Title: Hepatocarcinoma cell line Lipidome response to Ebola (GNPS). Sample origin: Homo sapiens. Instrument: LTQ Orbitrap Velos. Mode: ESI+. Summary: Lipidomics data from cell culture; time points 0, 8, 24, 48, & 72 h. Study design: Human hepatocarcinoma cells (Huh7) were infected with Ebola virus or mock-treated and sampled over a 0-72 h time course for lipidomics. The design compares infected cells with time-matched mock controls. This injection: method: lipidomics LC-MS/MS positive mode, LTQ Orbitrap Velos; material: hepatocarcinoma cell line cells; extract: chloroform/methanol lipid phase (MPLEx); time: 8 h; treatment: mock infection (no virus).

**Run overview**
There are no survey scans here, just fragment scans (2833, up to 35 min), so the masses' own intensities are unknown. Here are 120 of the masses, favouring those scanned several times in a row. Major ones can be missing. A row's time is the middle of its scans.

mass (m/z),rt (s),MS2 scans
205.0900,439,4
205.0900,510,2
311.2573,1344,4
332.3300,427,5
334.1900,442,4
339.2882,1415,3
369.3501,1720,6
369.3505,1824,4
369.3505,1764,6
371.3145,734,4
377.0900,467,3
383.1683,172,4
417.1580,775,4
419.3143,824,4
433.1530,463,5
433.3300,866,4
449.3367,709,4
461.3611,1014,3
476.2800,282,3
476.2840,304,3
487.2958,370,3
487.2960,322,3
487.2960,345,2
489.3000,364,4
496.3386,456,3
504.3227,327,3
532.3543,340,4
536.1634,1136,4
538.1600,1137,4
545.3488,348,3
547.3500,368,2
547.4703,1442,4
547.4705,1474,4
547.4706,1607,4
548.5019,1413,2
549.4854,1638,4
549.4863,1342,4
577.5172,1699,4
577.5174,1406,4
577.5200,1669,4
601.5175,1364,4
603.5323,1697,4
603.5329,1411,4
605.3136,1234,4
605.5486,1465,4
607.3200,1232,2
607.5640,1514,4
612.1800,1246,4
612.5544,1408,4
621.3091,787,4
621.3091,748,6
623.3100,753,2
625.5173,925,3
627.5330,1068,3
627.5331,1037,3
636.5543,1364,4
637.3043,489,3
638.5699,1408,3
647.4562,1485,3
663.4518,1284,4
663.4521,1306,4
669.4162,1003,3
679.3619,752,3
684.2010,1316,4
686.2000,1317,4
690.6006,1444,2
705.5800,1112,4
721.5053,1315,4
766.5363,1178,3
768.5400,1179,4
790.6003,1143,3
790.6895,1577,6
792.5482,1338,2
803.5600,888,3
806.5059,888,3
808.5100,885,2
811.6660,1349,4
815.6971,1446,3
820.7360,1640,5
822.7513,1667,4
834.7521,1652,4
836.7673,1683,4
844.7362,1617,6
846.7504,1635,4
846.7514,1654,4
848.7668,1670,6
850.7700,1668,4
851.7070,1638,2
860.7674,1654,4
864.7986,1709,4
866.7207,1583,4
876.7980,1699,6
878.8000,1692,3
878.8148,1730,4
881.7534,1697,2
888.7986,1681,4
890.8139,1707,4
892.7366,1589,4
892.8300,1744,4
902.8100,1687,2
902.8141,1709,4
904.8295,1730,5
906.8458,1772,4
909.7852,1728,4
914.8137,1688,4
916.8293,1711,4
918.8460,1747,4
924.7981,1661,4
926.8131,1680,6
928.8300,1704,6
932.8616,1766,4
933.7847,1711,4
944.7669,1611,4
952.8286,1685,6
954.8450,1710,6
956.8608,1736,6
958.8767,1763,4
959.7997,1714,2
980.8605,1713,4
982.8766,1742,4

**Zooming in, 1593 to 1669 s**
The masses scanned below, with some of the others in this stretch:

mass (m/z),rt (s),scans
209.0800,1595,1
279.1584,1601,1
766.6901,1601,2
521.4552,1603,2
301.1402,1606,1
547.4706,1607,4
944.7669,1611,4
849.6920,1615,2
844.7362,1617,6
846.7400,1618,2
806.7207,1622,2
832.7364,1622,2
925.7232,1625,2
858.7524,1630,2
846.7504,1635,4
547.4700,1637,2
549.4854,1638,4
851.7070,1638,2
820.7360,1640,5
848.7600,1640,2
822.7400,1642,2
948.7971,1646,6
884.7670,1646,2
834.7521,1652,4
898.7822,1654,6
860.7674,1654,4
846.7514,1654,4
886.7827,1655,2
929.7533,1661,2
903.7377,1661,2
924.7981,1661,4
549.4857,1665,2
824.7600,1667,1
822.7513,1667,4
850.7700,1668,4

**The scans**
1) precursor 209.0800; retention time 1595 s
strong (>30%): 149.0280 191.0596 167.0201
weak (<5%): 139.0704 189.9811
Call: Best ion formula, uncertain: C11H13O4+. Much of the strong signal is not assigned to this ion.

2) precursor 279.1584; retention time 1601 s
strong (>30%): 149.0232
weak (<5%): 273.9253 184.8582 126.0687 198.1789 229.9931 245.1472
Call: Likely formula C16H22O4 ([M+H]+, ion C16H23O4+). Class: Benzene and substituted derivatives.
Peak formulas, by exact mass: 149.0232 = C8H5O3+
Ranked candidates for C16H22O4 [M+H]+: 0.29 Dibutyl phthalate, CCCCOC(=O)c1ccccc1C(=O)OCCCC | 0.08 Diisobutyl phthalate, CC(C)COC(=O)c1ccccc1C(=O)OCC(C)C | 0.06 Octyl hydrogen phthalate, CCCCCCCCOC(=O)c1ccccc1C(=O)O | 0.57 something else

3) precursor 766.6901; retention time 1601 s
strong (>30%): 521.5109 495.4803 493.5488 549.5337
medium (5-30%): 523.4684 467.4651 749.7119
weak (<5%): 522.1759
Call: Best ion formula, uncertain: C47H92NO6+. This scan alone may not settle the call.

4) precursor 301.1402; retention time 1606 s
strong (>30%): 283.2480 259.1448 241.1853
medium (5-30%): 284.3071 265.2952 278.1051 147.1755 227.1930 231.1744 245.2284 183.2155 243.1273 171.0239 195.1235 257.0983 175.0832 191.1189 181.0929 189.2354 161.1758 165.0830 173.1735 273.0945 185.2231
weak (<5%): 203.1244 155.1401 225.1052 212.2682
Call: Composition C16H22NaO4+; not identified further. Another ion of the same compound would help confirm this.

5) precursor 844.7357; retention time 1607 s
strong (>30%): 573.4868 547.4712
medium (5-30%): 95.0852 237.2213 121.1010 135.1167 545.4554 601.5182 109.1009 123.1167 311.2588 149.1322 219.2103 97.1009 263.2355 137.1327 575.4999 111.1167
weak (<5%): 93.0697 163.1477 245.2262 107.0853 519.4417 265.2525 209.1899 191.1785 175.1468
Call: Lipid: TG 50:4 (C53H94O6, [M+NH4]+). Sum composition; the individual chains are not resolved.
Peak formulas, by exact mass: 93.0697 = C7H9+ | 95.0852 = C7H11+ | 97.1009 = C7H13+ | 107.0853 = C8H11+ | 109.1009 = C8H13+ | 111.1167 = C8H15+ | 121.1010 = C9H13+ | 123.1167 = C9H15+ | 135.1167 = C10H15+ | 137.1327 = C10H17+ | 149.1322 = C11H17+ | 163.1477 = C12H19+ | 219.2103 = C16H27+ | 237.2213 = C16H29O+ | 245.2262 = C18H29+ | 311.2588 = C19H35O3+ | 545.4554 = C35H61O4+ | 547.4712 = C35H63O4+ | 573.4868 = C37H65O4+ | 601.5182 = C39H69O4+

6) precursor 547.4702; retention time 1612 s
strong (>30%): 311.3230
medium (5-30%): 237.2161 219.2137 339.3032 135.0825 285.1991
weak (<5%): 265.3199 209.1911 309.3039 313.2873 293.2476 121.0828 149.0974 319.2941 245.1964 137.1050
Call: Composition C35H63O4+; not identified further. This scan alone may not settle the call. Much of the strong signal is not assigned to this ion.

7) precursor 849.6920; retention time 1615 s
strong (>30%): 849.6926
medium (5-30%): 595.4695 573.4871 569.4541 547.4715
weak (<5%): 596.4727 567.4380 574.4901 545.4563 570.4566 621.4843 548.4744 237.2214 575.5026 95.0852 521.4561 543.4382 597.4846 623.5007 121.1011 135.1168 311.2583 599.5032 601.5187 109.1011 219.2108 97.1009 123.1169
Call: Appears at about the same time as scan 5, and the two masses fit one molecule, C53H94O6, as [M+NH4]+ there and [M+Na]+ here. That would make the ion C53H94NaO6+.
Peak formulas, by exact mass: 95.0852 = C7H11+ | 97.1009 = C7H13+ | 109.1011 = C8H13+ | 121.1011 = C9H13+ | 123.1169 = C9H15+ | 135.1168 = C10H15+ | 219.2108 = C16H27+ | 237.2214 = C16H29O+ | 311.2583 = C19H35O3+ | 521.4561 = C33H61O4+ | 545.4563 = C35H61O4+ | 547.4715 = C35H63O4+ | 597.4846 = C37H66NaO4+ | 599.5032 = C39H67O4+ | 601.5187 = C39H69O4+ | 621.4843 = C39H66NaO4+ | 849.6926 = C53H94NaO6+ precursor

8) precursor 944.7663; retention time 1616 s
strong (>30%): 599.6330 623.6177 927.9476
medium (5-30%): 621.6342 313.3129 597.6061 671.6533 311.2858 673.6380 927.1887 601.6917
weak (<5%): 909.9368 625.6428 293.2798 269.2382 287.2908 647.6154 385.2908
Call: Best ion formula, uncertain: C61H102NO6+.

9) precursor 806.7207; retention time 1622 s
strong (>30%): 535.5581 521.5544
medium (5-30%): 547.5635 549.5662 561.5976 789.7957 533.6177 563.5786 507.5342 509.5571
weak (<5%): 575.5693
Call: Best ion formula, uncertain: C50H96NO6+. This scan alone may not settle the call.

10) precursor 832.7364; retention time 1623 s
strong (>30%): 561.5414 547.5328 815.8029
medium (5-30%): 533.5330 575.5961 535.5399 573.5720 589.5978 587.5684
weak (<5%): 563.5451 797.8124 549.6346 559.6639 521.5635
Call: Best ion formula, uncertain: C52H98NO6+. This scan alone may not settle the call.

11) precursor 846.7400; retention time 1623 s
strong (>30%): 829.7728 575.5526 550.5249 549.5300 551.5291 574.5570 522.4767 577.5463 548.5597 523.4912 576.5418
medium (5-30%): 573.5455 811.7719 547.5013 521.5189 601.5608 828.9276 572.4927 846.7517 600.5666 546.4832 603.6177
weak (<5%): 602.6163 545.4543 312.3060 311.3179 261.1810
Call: Best ion formula, uncertain: C53H98NO6+. The selected precursor is its M+2 isotope peak.

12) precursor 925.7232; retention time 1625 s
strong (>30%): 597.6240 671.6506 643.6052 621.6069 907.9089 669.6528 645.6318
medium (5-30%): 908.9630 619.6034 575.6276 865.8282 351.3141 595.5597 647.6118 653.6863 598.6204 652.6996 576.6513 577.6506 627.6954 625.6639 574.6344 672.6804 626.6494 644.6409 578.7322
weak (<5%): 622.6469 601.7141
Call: Composition C59H98NaO6+; not identified further. This scan alone may not settle the call.

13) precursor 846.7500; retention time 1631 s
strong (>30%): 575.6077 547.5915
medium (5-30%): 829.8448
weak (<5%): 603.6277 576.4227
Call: Composition C53H100NO6+; not identified further. This scan alone may not settle the call.

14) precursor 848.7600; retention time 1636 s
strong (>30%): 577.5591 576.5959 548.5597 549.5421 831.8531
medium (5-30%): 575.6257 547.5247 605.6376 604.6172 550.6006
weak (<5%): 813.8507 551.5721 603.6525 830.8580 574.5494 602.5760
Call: Composition C53H100NO6+; not identified further. The selected precursor is its M+2 isotope peak.

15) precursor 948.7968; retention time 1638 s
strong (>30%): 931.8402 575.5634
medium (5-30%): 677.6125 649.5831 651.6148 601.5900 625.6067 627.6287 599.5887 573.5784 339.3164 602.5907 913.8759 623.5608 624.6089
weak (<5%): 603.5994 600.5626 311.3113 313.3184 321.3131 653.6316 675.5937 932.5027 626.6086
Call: Best ion formula, uncertain: C61H106NO6+. This scan alone may not settle the call.

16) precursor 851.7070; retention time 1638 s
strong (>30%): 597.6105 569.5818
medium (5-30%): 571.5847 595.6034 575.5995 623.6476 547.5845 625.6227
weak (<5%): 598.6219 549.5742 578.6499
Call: Composition C53H96NaO6+; not identified further. This scan alone may not settle the call.

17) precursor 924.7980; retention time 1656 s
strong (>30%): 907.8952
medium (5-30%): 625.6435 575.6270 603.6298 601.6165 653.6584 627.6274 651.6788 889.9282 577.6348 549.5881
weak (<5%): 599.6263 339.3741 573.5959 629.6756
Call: Best ion formula, uncertain: C59H106NO6+. Much of the strong signal is not assigned to this ion.

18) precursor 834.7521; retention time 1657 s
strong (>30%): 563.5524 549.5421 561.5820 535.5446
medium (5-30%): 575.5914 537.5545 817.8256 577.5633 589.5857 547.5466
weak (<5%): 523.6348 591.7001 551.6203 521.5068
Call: Composition C52H100NO6+; not identified further. This scan alone may not settle the call.

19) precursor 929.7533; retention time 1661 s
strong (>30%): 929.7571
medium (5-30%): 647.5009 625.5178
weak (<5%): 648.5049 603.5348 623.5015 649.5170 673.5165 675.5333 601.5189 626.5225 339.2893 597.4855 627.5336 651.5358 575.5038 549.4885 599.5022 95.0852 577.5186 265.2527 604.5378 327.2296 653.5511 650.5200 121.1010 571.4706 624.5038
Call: Likely formula C59H102O6 ([M+Na]+, ion C59H102NaO6+). Class: Glycerolipids.
Peak formulas, by exact mass: 95.0852 = C7H11+ | 121.1010 = C9H13+ | 265.2527 = C18H33O+ | 327.2296 = C20H32NaO2+ | 339.2893 = C21H39O3+ | 549.4885 = C35H65O4+ | 575.5038 = C37H67O4+ | 577.5186 = C37H69O4+ | 601.5189 = C39H69O4+ | 603.5348 = C39H71O4+ | 651.5358 = C43H71O4+ | 653.5511 = C43H73O4+ | 673.5165 = C43H70NaO4+ | 929.7571 = C59H102NaO6+ precursor

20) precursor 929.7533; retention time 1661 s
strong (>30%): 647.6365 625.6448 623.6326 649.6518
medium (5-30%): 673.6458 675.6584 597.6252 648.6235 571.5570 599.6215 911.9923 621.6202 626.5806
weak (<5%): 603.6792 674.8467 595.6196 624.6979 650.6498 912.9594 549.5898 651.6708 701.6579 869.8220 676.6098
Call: Composition C59H102NaO6+; not identified further. This scan alone may not settle the call.

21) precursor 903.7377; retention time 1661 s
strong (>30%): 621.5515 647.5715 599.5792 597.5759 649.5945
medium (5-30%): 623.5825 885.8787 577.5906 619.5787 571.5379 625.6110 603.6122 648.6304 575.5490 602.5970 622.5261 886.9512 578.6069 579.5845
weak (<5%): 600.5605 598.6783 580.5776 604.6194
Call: Composition C57H100NaO6+; not identified further. This scan alone may not settle the call.

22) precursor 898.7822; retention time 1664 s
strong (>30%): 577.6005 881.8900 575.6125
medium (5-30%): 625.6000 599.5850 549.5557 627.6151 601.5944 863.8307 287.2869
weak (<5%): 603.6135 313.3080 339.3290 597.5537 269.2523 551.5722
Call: Composition C57H104NO6+; not identified further. This scan alone may not settle the call.

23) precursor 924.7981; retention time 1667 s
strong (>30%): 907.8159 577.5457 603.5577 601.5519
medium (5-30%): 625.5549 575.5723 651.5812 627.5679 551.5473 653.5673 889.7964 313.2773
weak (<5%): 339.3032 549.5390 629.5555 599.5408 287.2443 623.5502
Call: Appears at about the same time as scan 19, and the two masses fit one molecule, C59H102O6, as [M+Na]+ there and [M+NH4]+ here. That would make the ion C59H106NO6+.

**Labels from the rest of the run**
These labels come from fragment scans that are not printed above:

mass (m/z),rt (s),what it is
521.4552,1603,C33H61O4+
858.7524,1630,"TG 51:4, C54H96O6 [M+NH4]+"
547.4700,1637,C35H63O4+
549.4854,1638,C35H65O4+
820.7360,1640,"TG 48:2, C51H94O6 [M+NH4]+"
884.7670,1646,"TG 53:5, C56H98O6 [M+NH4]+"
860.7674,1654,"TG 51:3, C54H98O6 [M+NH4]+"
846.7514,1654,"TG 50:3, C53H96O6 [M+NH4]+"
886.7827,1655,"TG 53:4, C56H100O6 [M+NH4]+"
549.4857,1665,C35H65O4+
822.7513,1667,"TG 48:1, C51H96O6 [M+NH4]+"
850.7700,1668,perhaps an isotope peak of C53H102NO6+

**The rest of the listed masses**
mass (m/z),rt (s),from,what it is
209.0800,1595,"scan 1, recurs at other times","tentatively C11H13O4+ (the spectrum may be mixed) (perhaps background, or a peak's tail)"
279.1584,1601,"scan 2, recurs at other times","probably C16H22O4 [M+H]+ (perhaps background, or a peak's tail)"
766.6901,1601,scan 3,tentatively C47H92NO6+
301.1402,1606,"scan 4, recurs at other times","probably C16H22NaO4+ (perhaps background, or a peak's tail)"
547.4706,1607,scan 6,probably C35H63O4+ (the spectrum may be mixed)
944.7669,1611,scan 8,tentatively C61H102NO6+
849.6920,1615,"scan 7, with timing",probably [M+Na]+ of the molecule that gives 844.7362 (TG 50:4)
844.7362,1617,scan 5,"TG 50:4, C53H94O6 [M+NH4]+"
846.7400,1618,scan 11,perhaps an isotope peak of C53H98NO6+
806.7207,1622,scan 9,tentatively C50H96NO6+
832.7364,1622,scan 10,tentatively C52H98NO6+
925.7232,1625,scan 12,probably C59H98NaO6+
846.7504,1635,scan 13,probably C53H100NO6+
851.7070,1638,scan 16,probably C53H96NaO6+
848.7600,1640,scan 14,perhaps an isotope peak of C53H100NO6+
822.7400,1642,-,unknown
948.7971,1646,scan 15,tentatively C61H106NO6+
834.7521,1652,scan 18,probably C52H100NO6+
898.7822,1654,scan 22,probably C57H104NO6+
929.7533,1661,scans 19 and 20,probably C59H102O6 [M+Na]+
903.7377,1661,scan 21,probably C57H100NaO6+
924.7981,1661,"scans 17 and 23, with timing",probably [M+NH4]+ of the molecule that gives 929.7533 (C59H102O6)
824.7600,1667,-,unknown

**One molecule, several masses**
- At 1617 s, 2 masses probably come from one molecule, TG 50:4 (C53H94O6): 844.7362 [M+NH4]+ and 849.6920 [M+Na]+.
- At 1661 s, 2 masses probably come from one molecule, C59H102O6: 929.7533 [M+Na]+ and 924.7981 [M+NH4]+.